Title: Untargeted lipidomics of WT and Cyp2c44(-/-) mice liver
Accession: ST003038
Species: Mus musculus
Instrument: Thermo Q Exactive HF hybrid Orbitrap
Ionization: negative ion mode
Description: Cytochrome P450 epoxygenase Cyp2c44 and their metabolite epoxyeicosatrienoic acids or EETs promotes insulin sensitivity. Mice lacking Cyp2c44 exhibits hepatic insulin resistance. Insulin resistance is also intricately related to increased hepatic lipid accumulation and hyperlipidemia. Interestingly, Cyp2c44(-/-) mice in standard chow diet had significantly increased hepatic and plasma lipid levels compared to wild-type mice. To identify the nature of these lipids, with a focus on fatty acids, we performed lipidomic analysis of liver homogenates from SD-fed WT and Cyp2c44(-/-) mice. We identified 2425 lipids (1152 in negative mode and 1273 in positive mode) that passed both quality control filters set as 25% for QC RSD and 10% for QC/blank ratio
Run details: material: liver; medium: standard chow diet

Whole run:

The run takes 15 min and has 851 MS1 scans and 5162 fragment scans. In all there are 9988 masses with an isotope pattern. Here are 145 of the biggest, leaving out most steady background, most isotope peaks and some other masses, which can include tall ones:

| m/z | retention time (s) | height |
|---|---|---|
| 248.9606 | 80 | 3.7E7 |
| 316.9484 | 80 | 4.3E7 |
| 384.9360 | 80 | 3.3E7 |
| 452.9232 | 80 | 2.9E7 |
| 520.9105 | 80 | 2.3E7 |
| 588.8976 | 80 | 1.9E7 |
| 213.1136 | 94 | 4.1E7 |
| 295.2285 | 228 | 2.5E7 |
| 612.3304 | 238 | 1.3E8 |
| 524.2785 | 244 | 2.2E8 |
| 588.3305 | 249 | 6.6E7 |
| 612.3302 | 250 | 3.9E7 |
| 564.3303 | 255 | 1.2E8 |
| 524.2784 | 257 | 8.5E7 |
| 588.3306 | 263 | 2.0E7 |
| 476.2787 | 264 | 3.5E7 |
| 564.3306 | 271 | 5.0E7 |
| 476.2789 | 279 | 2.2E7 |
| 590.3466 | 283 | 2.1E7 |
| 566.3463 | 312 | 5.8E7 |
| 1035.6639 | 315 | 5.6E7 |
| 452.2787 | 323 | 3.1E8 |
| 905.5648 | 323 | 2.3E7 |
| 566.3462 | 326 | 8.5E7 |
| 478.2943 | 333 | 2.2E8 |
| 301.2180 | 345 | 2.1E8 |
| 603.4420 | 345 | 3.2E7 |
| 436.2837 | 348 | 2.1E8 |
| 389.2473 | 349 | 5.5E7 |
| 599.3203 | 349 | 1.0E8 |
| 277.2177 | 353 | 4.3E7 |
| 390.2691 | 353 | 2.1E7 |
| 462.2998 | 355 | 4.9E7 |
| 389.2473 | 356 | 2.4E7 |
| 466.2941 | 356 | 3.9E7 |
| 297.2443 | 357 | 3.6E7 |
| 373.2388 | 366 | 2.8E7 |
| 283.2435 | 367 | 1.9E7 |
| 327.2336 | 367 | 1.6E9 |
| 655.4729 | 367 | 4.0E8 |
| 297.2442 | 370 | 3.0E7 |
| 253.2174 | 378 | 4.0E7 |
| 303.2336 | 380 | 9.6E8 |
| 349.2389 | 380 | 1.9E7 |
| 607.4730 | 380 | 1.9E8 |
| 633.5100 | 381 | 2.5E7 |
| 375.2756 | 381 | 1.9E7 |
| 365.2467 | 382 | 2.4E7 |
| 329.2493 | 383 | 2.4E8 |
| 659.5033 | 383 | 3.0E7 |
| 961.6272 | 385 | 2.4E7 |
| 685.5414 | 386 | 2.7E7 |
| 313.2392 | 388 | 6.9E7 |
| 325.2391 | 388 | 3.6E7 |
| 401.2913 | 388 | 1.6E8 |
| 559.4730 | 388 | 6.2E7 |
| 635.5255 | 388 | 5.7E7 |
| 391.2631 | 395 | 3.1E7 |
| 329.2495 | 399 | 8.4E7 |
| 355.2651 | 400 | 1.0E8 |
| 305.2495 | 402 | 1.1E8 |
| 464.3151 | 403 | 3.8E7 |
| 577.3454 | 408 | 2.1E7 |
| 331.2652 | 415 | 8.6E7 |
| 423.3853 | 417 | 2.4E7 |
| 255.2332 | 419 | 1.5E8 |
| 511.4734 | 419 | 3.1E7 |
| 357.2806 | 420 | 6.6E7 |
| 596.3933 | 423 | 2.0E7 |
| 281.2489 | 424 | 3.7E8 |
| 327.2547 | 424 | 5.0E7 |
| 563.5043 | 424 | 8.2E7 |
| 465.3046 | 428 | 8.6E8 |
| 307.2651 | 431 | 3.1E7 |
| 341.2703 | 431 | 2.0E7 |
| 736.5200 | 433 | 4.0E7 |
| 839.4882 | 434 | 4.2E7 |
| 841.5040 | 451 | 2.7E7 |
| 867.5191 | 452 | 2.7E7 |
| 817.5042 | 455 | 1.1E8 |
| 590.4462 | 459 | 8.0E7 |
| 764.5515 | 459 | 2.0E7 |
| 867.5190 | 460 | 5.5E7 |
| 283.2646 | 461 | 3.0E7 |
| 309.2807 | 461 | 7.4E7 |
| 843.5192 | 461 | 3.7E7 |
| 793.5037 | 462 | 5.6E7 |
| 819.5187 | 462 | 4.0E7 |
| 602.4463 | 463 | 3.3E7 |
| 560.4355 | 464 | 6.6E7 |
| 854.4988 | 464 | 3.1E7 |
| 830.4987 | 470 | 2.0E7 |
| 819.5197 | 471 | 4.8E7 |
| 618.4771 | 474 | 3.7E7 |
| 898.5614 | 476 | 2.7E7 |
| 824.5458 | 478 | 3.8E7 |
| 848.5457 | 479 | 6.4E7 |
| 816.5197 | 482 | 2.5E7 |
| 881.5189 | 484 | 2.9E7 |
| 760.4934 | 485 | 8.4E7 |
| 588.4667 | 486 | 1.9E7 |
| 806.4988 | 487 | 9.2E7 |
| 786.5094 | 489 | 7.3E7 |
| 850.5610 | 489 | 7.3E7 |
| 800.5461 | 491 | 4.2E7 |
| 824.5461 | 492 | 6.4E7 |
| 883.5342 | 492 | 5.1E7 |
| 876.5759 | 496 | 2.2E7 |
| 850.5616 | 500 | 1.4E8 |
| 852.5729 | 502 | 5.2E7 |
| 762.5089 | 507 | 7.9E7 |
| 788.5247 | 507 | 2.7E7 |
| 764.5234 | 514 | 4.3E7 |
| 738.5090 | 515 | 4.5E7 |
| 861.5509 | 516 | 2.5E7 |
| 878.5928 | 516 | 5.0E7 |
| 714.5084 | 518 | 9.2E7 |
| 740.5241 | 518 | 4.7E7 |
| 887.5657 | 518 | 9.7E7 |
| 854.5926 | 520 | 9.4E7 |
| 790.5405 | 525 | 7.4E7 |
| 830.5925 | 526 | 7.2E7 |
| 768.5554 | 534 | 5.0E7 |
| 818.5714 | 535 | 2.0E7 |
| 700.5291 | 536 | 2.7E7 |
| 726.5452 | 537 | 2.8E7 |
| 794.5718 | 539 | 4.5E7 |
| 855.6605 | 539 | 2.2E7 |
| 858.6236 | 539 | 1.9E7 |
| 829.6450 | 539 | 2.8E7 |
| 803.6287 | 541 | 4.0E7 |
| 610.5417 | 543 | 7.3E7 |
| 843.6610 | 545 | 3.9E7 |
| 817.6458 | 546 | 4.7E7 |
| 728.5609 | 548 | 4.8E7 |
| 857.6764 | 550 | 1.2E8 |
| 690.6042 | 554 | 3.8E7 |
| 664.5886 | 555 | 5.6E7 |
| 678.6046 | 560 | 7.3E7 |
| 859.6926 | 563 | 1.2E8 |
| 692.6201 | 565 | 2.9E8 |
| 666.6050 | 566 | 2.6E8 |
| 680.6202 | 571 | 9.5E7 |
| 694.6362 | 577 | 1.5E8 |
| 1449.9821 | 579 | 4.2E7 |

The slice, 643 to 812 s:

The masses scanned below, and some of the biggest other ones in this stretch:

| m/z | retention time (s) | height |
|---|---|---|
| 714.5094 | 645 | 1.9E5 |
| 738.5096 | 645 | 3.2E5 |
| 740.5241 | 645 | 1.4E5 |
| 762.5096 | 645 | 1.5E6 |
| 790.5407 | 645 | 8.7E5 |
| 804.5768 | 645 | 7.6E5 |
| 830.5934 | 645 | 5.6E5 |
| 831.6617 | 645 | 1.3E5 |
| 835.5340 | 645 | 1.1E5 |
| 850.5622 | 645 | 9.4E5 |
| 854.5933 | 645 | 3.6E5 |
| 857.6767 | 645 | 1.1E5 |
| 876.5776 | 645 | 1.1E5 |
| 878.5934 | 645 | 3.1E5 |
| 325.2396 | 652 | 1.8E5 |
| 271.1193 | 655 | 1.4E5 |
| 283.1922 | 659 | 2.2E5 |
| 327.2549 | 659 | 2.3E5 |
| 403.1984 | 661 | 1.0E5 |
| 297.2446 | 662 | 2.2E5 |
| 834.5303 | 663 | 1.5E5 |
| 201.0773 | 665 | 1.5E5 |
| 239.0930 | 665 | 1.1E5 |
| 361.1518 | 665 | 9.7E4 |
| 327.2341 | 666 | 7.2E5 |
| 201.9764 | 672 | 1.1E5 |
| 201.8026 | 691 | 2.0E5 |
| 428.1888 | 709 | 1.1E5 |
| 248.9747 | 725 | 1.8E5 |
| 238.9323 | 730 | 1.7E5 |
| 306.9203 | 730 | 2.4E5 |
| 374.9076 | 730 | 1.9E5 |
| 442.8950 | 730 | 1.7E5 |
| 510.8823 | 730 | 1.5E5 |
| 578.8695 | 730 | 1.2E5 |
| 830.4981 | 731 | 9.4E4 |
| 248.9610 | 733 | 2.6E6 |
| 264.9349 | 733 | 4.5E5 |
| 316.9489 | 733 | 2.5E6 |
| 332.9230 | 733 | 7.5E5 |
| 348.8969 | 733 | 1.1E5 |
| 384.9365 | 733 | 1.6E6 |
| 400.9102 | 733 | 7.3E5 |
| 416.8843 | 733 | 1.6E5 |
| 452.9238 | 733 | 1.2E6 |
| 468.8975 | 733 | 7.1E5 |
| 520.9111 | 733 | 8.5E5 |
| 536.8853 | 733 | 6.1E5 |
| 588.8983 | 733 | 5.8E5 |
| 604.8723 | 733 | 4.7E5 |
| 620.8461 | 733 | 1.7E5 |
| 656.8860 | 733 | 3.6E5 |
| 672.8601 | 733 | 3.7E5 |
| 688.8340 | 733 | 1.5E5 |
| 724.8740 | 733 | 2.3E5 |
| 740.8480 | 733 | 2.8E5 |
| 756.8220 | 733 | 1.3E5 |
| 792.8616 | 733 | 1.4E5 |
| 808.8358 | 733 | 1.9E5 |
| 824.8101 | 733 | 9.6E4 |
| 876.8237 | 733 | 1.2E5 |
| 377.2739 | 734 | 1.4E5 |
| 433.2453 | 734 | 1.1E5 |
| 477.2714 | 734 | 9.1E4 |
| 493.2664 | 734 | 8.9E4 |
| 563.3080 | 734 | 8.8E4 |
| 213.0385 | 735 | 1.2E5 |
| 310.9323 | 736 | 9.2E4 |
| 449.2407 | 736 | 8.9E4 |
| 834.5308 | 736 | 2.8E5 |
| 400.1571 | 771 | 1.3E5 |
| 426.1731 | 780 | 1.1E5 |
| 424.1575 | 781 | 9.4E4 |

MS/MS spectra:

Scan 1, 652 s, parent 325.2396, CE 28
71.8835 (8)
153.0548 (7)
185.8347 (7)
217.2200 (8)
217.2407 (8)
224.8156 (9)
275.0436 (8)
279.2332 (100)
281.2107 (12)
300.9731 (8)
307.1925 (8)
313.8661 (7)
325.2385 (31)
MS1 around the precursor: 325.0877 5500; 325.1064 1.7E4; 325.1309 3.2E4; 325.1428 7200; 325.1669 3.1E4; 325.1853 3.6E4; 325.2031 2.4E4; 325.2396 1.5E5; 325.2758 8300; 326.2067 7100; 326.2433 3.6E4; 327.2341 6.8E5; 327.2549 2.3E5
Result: Best ion formula, uncertain: C19H33O4-. The spectrum may be mixed.
Assigned peaks:
- 325.2385 = precursor
- 279.2332 = C18H31O2- (CH2O2 lost)

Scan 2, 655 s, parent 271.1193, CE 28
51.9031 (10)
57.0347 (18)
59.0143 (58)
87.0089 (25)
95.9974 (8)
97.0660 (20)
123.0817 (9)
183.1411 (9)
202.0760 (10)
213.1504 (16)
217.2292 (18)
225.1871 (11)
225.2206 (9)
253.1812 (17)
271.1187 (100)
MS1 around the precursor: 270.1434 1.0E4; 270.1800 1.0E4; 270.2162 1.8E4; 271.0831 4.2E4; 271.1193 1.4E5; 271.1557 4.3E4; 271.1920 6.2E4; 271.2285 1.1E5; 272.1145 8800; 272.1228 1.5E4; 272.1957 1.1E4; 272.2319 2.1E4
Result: Composition C13H19O6-; not identified further.
Assigned peaks:
- 271.1187 = precursor
- 123.0817 = C8H11O-
- 97.0660 = C6H9O-
- 87.0089 = C3H3O3-
- 59.0143 = C2H3O2-
- 57.0347 = C3H5O-

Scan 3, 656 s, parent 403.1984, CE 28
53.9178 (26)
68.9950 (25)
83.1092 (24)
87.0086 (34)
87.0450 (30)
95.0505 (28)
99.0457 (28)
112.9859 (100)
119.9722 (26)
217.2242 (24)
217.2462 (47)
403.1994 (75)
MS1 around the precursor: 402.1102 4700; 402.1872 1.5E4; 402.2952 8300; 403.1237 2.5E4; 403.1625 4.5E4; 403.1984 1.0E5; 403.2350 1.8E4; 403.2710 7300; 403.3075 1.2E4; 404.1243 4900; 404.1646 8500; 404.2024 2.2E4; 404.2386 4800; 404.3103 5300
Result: By mass alone: 99.0457 C5H7O2-, 95.0505 C6H7O-, 87.0450 C4H7O2-, 87.0086 C3H3O3-. Formula: undetermined. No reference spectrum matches. The spectrum may be mixed.

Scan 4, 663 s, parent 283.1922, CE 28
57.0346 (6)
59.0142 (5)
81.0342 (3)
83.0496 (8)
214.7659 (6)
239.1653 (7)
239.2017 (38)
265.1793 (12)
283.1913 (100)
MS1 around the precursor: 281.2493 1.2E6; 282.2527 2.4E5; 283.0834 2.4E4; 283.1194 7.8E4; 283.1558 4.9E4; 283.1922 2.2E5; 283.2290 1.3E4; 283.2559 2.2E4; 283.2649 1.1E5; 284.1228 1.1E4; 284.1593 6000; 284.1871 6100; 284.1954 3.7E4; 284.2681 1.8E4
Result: C16H27O4-; most likely C16H28O4 as [M-H]-. No structure assigned. The spectrum may be mixed.
Assigned peaks:
- 283.1913 = precursor
- 239.2017 = C15H27O2- (CO2 lost)
- 239.1653 = C14H23O3- (C2H4O lost)
- 83.0496 = C5H7O-
- 81.0342 = C5H5O-
- 59.0142 = C2H3O2-
- 57.0346 = C3H5O-

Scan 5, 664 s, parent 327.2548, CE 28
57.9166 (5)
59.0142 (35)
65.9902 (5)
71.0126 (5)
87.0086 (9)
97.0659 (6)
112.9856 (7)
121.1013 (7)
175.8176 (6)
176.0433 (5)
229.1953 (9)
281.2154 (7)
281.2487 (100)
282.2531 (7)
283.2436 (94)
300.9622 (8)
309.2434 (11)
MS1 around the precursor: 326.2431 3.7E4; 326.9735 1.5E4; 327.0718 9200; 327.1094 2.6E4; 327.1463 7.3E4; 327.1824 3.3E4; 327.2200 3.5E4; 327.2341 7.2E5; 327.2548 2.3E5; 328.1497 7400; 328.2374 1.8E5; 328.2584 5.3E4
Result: Best ion formula, uncertain: C19H35O4-. The call may need more than this one scan. The spectrum may be mixed.
Assigned peaks:
- 309.2434 = C19H33O3- (H2O lost)
- 281.2487 = C18H33O2- (CH2O2 lost)
- 97.0659 = C6H9O-
- 87.0086 = C3H3O3-
- 59.0142 = C2H3O2-

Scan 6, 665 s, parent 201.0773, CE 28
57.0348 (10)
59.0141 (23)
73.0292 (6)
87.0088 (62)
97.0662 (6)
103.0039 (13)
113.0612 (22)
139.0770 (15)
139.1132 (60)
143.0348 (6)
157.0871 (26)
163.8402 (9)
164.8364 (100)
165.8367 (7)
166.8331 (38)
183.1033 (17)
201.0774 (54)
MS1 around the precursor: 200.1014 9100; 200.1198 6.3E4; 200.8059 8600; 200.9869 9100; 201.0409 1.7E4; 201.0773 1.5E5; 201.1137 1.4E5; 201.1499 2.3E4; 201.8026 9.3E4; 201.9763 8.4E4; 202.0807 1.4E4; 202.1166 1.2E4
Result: Best ion formula, uncertain: C9H13O5-. The call may need more than this one scan. The spectrum may be mixed.

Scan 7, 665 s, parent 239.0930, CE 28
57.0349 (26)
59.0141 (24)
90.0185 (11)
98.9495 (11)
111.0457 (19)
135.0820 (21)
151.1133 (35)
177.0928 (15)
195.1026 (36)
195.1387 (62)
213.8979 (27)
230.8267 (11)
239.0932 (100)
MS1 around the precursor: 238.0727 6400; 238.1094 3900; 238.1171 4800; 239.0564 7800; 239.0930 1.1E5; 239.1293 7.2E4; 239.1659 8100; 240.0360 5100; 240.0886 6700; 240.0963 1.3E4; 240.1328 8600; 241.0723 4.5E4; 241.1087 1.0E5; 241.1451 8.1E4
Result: C12H15O5-; most likely C12H16O5 as [M-H]-. No structure assigned.
Candidates for C12H16O5 [M-H]-, with the chance of each:
- CMPF, CCCc1oc(CCC(=O)O)c(C(=O)O)c1C 29%
- 3,4-dimethyl-5-carboxyethyl-2-furanpropanoic acid, Cc1c(CCC(=O)O)oc(CCC(=O)O)c1C 4%
- something else 67%
Assigned peaks:
- 239.0932 = precursor
- 195.1026 = C11H15O3- (CO2 lost)
- 177.0928 = C11H13O2- (CH2O3 lost)
- 151.1133 = C10H15O- (C2O4 lost)
- 135.0820 = C9H11O-
- 111.0457 = C6H7O2-
- 59.0141 = C2H3O2-
- 57.0349 = C3H5O-

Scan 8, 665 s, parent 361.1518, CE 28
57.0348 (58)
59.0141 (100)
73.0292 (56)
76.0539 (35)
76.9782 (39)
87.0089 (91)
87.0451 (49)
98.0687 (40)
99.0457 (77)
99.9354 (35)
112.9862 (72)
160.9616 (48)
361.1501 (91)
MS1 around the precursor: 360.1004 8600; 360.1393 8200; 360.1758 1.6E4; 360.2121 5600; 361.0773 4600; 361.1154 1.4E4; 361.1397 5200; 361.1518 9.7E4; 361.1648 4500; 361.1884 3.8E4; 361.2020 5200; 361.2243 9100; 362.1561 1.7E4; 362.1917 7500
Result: Best ion formula, uncertain: C16H25O9-.
Assigned peaks:
- 361.1501 = precursor
- 99.0457 = C5H7O2-
- 87.0451 = C4H7O2-
- 87.0089 = C3H3O3-
- 73.0292 = C3H5O2-
- 59.0141 = C2H3O2-
- 57.0348 = C3H5O-

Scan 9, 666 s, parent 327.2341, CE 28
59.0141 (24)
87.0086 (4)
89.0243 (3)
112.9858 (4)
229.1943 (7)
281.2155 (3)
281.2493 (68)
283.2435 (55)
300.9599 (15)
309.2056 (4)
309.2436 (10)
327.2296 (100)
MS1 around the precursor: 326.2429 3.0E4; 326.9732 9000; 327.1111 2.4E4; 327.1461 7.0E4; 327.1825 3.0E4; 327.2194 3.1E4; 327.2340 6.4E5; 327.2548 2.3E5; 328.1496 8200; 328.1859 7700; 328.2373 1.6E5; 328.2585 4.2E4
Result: Neutral losses: CO2 to 283.2435. By mass alone: 87.0086 C3H3O3-, 59.0141 C2H3O2-. Formula: undetermined. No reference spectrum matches.

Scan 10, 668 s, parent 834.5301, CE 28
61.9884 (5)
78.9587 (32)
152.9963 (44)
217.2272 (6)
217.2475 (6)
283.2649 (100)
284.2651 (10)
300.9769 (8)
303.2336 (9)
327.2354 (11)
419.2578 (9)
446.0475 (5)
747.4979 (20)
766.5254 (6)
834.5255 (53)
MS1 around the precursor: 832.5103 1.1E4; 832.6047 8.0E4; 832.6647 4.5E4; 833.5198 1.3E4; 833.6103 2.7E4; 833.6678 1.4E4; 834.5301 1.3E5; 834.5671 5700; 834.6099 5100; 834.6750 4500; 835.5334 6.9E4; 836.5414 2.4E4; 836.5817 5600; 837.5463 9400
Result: Fragments are those of a phosphatidylserine. Mass fits PS 18:0_22:6, C46H78NO10P, as [M-H]-. Double-bond positions are not determined.
Assigned peaks:
- 834.5255 = precursor
- 747.4979 = C43H72O8P- (C3H5NO2 lost)
- 419.2578 = C21H40O6P-
- 303.2336 = C20H31O2-
- 300.9769 = C10H6O9P-
- 283.2649 = C18H35O2-
- 152.9963 = C3H6O5P-
- 78.9587 = O3P-

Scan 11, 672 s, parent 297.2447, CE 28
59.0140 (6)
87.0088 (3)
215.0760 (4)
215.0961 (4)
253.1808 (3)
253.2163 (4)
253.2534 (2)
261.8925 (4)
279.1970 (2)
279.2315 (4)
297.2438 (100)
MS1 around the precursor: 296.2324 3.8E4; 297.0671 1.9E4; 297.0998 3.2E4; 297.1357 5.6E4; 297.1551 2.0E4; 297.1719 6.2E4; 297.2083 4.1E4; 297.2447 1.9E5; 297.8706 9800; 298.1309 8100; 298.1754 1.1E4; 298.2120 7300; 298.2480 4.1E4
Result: Best ion formula, uncertain: C18H33O3-. A better scan would help confirm this. The spectrum may be mixed.

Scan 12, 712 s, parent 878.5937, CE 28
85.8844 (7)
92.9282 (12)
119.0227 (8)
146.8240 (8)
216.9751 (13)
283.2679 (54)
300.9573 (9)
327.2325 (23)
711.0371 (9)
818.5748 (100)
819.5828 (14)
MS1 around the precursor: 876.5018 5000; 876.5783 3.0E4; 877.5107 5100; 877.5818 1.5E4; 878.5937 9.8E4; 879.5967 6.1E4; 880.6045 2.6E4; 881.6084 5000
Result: C49H85NO10P-; most likely C48H84NO8P as [M+HCOO]-. No structure assigned. Likely class: Glycerophospholipids.
Assigned peaks:
- 819.5828 = C47H82NO8P-•
- 818.5748 = C47H81NO8P- (C2H4O2 lost)
- 216.9751 = C3H6O9P-

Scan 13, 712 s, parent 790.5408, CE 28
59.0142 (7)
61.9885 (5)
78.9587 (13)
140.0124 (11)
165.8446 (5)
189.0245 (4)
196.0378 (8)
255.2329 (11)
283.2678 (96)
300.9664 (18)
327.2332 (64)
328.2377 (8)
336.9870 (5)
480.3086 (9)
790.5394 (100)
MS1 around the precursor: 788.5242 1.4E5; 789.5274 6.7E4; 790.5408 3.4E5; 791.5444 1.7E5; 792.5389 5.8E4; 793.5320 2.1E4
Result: Composition C45H77NO8P-; not identified further.

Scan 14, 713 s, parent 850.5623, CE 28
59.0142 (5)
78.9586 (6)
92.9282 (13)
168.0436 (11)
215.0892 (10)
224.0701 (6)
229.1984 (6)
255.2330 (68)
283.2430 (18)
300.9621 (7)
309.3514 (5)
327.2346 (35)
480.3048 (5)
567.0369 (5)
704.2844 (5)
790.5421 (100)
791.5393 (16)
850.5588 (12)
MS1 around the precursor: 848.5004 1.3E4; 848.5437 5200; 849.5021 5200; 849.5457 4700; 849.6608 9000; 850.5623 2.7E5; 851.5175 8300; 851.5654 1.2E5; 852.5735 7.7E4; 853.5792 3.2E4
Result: The fragments point to phosphatidylcholine: PC 16:0_22:6, C46H80NO8P, [M+HCOO]-.
Assigned peaks:
- 850.5588 = precursor
- 790.5421 = C45H77NO8P- (C2H4O2 lost)
- 327.2346 = C22H31O2-
- 283.2430 = C21H31-
- 255.2330 = C16H31O2-
- 224.0701 = C7H15NO5P-
- 168.0436 = C4H11NO4P-
- 78.9586 = O3P-
- 59.0142 = C2H3O2-

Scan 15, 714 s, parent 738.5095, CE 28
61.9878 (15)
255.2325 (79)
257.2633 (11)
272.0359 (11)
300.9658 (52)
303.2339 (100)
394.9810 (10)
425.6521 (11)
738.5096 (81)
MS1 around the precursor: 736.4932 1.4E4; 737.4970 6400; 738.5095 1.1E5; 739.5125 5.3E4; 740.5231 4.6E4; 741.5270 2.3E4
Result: Composition C41H73NO8P-; not identified further. Likely class: Glycerophospholipids.
Assigned peaks:
- 738.5096 = precursor
- 303.2339 = C20H31O2-
- 255.2325 = C16H31O2-

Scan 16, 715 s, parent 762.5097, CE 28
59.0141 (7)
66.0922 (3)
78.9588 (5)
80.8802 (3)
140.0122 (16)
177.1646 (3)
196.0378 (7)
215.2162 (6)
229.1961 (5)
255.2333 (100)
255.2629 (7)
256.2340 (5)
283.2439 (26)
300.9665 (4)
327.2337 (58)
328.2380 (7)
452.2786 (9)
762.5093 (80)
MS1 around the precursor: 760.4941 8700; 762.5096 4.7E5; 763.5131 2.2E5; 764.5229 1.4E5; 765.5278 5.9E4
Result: The fragments point to phosphatidylethanolamine: PE 16:0_22:6, C43H74NO8P, [M-H]-. Chain lengths come from the fragments; sn-positions and double-bond positions are open.
Assigned peaks:
- 762.5093 = precursor
- 452.2786 = C21H43NO7P-
- 327.2337 = C22H31O2-
- 283.2439 = C21H31-
- 255.2333 = C16H31O2-
- 229.1961 = C17H25-
- 196.0378 = C5H11NO5P-
- 140.0122 = C2H7NO4P-
- 78.9588 = O3P-
- 59.0141 = C2H3O2-

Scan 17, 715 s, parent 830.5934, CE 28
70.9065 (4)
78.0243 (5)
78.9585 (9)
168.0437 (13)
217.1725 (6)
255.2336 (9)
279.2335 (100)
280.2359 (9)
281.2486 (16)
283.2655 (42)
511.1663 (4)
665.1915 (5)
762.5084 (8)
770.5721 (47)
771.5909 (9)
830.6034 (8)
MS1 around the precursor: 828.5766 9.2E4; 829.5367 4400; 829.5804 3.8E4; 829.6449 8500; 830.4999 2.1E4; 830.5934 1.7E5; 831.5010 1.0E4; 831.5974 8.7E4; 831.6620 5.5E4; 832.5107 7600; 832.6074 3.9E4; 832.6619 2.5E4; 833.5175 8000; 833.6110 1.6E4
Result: phosphatidylcholine; PC 36:2; C44H84NO8P; [M+HCOO]-.
Assigned peaks:
- 771.5909 = C44H84O8P- (CHNO2 lost)
- 770.5721 = C43H81NO8P- (C2H4O2 lost)
- 283.2655 = C18H35O2-
- 281.2486 = C18H33O2-
- 279.2335 = C18H31O2-
- 255.2336 = C16H31O2-
- 168.0437 = C4H11NO4P-
- 78.9585 = O3P-

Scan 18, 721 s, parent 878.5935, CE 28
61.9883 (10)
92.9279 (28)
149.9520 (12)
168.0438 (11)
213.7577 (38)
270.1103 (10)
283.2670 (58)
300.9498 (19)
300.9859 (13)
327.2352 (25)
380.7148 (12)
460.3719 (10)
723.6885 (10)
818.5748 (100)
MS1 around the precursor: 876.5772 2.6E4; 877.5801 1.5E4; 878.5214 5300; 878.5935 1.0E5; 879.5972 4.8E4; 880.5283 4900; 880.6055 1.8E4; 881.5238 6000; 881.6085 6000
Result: Best ion formula, uncertain: C49H85NO10P-.

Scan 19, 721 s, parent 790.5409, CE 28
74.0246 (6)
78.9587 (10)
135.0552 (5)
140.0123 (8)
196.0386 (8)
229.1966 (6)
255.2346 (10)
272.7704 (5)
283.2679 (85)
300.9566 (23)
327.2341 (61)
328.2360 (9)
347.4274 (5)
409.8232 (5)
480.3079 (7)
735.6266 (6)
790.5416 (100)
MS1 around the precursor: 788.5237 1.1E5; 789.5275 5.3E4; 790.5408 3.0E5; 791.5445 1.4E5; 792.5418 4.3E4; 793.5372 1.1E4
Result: Composition C45H77NO8P-; not identified further.

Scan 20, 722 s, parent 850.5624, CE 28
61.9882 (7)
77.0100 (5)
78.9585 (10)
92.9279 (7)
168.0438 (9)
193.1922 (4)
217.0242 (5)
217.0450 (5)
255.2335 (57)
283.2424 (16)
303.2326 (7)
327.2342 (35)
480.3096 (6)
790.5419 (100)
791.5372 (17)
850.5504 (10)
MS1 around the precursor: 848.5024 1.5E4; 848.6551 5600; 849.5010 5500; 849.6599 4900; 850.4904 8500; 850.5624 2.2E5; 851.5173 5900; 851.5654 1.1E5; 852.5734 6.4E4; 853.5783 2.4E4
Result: PC 16:0_22:6, C46H80NO8P, [M+HCOO]-; phosphatidylcholine by its class-specific fragments.
Assigned peaks:
- 790.5419 = C45H77NO8P- (C2H4O2 lost)
- 480.3096 = C23H47NO7P-
- 327.2342 = C22H31O2-
- 303.2326 = C20H31O2-
- 283.2424 = C21H31-
- 255.2335 = C16H31O2-
- 168.0438 = C4H11NO4P-
- 78.9585 = O3P-

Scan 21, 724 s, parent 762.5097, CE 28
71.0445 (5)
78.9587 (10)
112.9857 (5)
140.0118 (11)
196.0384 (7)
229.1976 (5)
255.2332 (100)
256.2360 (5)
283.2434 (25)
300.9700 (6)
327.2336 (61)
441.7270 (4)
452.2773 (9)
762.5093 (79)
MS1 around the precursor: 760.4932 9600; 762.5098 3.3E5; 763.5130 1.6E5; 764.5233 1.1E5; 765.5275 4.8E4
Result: [M-H]- of PE 16:0_22:6, C43H74NO8P (rule-based lipid annotation).
Assigned peaks:
- 762.5093 = precursor
- 452.2773 = C21H43NO7P-
- 327.2336 = C22H31O2-
- 283.2434 = C21H31-
- 255.2332 = C16H31O2-
- 196.0384 = C5H11NO5P-
- 140.0118 = C2H7NO4P-
- 78.9587 = O3P-

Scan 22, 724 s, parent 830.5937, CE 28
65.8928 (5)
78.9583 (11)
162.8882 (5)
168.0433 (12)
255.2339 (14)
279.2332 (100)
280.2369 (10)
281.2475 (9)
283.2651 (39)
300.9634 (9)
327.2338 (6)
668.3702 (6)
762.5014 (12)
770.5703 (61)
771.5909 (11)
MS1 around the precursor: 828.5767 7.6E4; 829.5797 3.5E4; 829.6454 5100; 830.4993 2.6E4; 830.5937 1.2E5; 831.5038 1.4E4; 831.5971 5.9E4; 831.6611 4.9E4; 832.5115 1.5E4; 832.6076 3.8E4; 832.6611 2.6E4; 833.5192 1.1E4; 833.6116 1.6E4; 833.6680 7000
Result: Lipid: PC 18:0_18:2 (C44H84NO8P, [M+HCOO]-).
Assigned peaks:
- 771.5909 = C44H84O8P- (CHNO2 lost)
- 770.5703 = C43H81NO8P- (C2H4O2 lost)
- 327.2338 = C22H31O2-
- 283.2651 = C18H35O2-
- 279.2332 = C18H31O2-
- 255.2339 = C16H31O2-
- 168.0433 = C4H11NO4P-
- 78.9583 = O3P-

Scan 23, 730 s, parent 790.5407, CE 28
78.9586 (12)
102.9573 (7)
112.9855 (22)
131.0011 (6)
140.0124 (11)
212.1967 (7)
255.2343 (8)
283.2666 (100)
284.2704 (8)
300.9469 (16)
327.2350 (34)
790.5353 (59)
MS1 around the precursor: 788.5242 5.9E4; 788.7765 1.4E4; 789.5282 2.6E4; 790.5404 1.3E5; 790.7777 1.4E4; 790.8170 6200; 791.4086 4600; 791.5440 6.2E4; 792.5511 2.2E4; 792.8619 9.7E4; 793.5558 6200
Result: Fragments are those of a phosphatidylethanolamine. Mass fits PE 18:0_22:6, C45H78NO8P, as [M-H]-.
Assigned peaks:
- 790.5353 = precursor
- 255.2343 = C16H31O2-
- 140.0124 = C2H7NO4P-
- 78.9586 = O3P-

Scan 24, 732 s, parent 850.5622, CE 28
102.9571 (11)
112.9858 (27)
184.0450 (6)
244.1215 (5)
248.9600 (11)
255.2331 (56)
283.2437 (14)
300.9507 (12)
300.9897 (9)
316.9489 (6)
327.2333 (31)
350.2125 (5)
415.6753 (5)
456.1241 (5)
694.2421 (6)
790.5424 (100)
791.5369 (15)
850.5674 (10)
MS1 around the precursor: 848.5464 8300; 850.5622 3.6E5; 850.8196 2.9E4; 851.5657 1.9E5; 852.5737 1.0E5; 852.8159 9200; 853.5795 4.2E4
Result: Lipid: PC 16:0_22:6 (C46H80NO8P, [M+HCOO]-).
Assigned peaks:
- 850.5674 = precursor
- 790.5424 = C45H77NO8P- (C2H4O2 lost)
- 350.2125 = C23H28NO2-
- 327.2333 = C22H31O2-
- 283.2437 = C21H31-
- 255.2331 = C16H31O2-

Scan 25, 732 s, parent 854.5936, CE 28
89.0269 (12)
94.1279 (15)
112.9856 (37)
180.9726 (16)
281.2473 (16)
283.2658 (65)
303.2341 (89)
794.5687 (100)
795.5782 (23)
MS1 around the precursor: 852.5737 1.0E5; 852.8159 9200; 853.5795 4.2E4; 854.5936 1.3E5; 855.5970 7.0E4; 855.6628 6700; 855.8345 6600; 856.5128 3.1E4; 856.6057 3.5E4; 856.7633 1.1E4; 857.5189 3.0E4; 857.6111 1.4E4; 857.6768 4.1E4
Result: Fragments are those of a phosphatidylcholine. Mass fits PC 18:0_20:4, C46H84NO8P, as [M+HCOO]-.
Assigned peaks:
- 795.5782 = C45H82NO8P-•
- 794.5687 = C45H81NO8P- (C2H4O2 lost)
- 303.2341 = C20H31O2-
- 283.2658 = C18H35O2-

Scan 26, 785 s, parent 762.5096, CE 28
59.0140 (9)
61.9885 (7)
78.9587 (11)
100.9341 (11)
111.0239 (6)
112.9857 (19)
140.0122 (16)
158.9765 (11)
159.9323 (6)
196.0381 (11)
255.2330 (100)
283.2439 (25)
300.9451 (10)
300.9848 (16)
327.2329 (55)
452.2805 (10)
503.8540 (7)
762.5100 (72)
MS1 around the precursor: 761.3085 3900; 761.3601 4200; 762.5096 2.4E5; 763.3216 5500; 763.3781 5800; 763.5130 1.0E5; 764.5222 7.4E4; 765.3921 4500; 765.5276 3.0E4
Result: Fragments are those of a phosphatidylethanolamine. Mass fits PE 16:0_22:6, C43H74NO8P, as [M-H]-. Double-bond positions are not determined.
Assigned peaks:
- 762.5100 = precursor
- 327.2329 = C22H31O2-
- 283.2439 = C21H31-
- 255.2330 = C16H31O2-
- 196.0381 = C5H11NO5P-
- 140.0122 = C2H7NO4P-
- 78.9587 = O3P-
- 59.0140 = C2H3O2-

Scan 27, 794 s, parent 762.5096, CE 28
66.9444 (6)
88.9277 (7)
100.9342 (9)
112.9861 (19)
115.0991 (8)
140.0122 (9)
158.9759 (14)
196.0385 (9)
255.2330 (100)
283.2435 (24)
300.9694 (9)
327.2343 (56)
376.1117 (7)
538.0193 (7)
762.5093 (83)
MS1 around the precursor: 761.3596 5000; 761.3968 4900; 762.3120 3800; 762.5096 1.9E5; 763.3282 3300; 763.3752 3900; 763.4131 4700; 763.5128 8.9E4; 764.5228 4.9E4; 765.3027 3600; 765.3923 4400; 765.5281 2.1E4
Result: PE 16:0_22:6, C43H74NO8P, [M-H]-; phosphatidylethanolamine by its class-specific fragments.
Assigned peaks:
- 762.5093 = precursor
- 376.1117 = C22H19NO3P-
- 327.2343 = C22H31O2-
- 283.2435 = C21H31-
- 255.2330 = C16H31O2-
- 196.0385 = C5H11NO5P-
- 140.0122 = C2H7NO4P-

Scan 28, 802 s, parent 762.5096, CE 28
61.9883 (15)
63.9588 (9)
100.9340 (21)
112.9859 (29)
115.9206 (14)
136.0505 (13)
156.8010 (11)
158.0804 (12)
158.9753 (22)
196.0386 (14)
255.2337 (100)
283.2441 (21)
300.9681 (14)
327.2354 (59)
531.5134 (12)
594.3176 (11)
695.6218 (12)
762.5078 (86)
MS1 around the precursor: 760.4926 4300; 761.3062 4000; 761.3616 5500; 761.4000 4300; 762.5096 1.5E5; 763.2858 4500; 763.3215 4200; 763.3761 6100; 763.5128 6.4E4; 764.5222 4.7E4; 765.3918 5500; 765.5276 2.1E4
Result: [M-H]- of PE 16:0_22:6, C43H74NO8P (rule-based lipid annotation).
Assigned peaks:
- 762.5078 = precursor
- 531.5134 = C36H67O2-
- 283.2441 = C21H31-
- 255.2337 = C16H31O2-
- 196.0386 = C5H11NO5P-

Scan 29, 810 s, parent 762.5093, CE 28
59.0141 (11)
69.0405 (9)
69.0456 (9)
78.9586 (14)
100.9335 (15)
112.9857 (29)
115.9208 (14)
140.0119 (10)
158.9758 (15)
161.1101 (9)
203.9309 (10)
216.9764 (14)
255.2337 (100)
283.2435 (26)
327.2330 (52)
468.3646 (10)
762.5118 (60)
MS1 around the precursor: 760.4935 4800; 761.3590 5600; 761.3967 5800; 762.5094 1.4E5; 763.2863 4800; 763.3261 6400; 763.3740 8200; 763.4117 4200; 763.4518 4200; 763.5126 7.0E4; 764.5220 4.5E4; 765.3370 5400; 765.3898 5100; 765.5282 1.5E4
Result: Level 3: PE 16:0_22:6 | C43H74NO8P | [M-H]-.
Assigned peaks:
- 762.5118 = precursor
- 327.2330 = C22H31O2-
- 283.2435 = C21H31-
- 255.2337 = C16H31O2-
- 140.0119 = C2H7NO4P-
- 78.9586 = O3P-
- 59.0141 = C2H3O2-

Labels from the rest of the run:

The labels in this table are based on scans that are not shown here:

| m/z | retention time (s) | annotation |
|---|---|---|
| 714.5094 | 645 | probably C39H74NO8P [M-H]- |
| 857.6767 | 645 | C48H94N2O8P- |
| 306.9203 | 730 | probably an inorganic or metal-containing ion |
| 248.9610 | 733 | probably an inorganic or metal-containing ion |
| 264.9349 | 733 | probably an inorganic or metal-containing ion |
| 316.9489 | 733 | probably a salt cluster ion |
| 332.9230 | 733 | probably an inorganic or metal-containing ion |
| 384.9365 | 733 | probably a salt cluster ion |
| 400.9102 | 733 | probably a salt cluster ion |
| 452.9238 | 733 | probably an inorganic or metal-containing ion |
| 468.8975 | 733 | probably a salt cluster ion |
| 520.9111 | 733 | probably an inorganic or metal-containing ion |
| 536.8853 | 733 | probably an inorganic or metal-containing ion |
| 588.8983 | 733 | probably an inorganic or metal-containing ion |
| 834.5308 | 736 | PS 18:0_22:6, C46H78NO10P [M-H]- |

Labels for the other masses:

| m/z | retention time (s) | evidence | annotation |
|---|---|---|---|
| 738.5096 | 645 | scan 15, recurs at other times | C41H73NO8P- (perhaps background, or a peak's tail) |
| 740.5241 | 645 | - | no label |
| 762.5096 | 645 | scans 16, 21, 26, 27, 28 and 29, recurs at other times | PE 16:0_22:6, C43H74NO8P [M-H]- (perhaps background, or a peak's tail) |
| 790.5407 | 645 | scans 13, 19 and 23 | PE 18:0_22:6, C45H78NO8P [M-H]- |
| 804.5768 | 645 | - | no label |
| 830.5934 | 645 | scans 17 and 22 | PC 36:2, C44H84NO8P [M+HCOO]- |
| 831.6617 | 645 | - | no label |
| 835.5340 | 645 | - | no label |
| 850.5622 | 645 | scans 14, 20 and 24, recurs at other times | PC 16:0_22:6, C46H80NO8P [M+HCOO]- (perhaps background, or a peak's tail) |
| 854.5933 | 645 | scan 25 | PC 18:0_20:4, C46H84NO8P [M+HCOO]- |
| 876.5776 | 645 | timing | probably [M-H+HCOONa]- of the molecule that gives 854.5933 (PC 18:0_20:4) |
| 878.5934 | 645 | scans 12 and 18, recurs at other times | probably C48H84NO8P [M+HCOO]- (perhaps background, or a peak's tail) |
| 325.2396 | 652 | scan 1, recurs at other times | tentatively C19H33O4- (the spectrum may be mixed) (perhaps background, or a peak's tail) |
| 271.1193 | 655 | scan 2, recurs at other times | C13H19O6- (perhaps background, or a peak's tail) |
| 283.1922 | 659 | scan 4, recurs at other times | probably C16H28O4 [M-H]- (the spectrum may be mixed) (perhaps background, or a peak's tail) |
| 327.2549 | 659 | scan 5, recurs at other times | tentatively C19H35O4- (the spectrum may be mixed) (perhaps background, or a peak's tail) |
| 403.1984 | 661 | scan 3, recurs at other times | no label (perhaps background, or a peak's tail) |
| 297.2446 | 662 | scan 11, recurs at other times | tentatively C18H33O3- (the spectrum may be mixed) (perhaps background, or a peak's tail) |
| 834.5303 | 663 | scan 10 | PS 18:0_22:6, C46H78NO10P [M-H]- |
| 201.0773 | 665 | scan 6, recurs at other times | tentatively C9H13O5- (the spectrum may be mixed) (perhaps background, or a peak's tail) |
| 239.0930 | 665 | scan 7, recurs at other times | probably C12H16O5 [M-H]- (perhaps background, or a peak's tail) |
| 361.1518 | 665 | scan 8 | tentatively C16H25O9- |
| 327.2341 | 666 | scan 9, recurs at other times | no label (perhaps background, or a peak's tail) |
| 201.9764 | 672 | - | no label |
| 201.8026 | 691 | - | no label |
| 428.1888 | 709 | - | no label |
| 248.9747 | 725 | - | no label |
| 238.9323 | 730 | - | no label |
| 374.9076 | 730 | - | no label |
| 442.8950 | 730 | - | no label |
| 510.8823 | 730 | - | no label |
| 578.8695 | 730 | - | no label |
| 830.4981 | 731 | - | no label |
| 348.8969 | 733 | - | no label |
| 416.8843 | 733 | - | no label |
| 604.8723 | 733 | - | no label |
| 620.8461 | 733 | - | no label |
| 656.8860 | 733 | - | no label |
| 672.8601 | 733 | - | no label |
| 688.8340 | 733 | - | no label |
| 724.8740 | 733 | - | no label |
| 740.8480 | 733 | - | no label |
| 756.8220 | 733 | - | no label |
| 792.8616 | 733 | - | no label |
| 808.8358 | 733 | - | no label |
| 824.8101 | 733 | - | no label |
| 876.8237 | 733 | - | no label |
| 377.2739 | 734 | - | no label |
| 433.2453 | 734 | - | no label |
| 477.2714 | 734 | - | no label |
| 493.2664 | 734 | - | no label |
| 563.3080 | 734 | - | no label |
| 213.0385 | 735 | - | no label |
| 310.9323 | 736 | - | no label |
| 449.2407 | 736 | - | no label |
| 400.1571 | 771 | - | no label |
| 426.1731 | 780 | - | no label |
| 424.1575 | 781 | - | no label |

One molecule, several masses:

- At 645 s, 2 masses probably come from one molecule, PC 18:0_20:4 (C46H84NO8P): 854.5933 [M+HCOO]- and 876.5776 [M-H+HCOONa]-.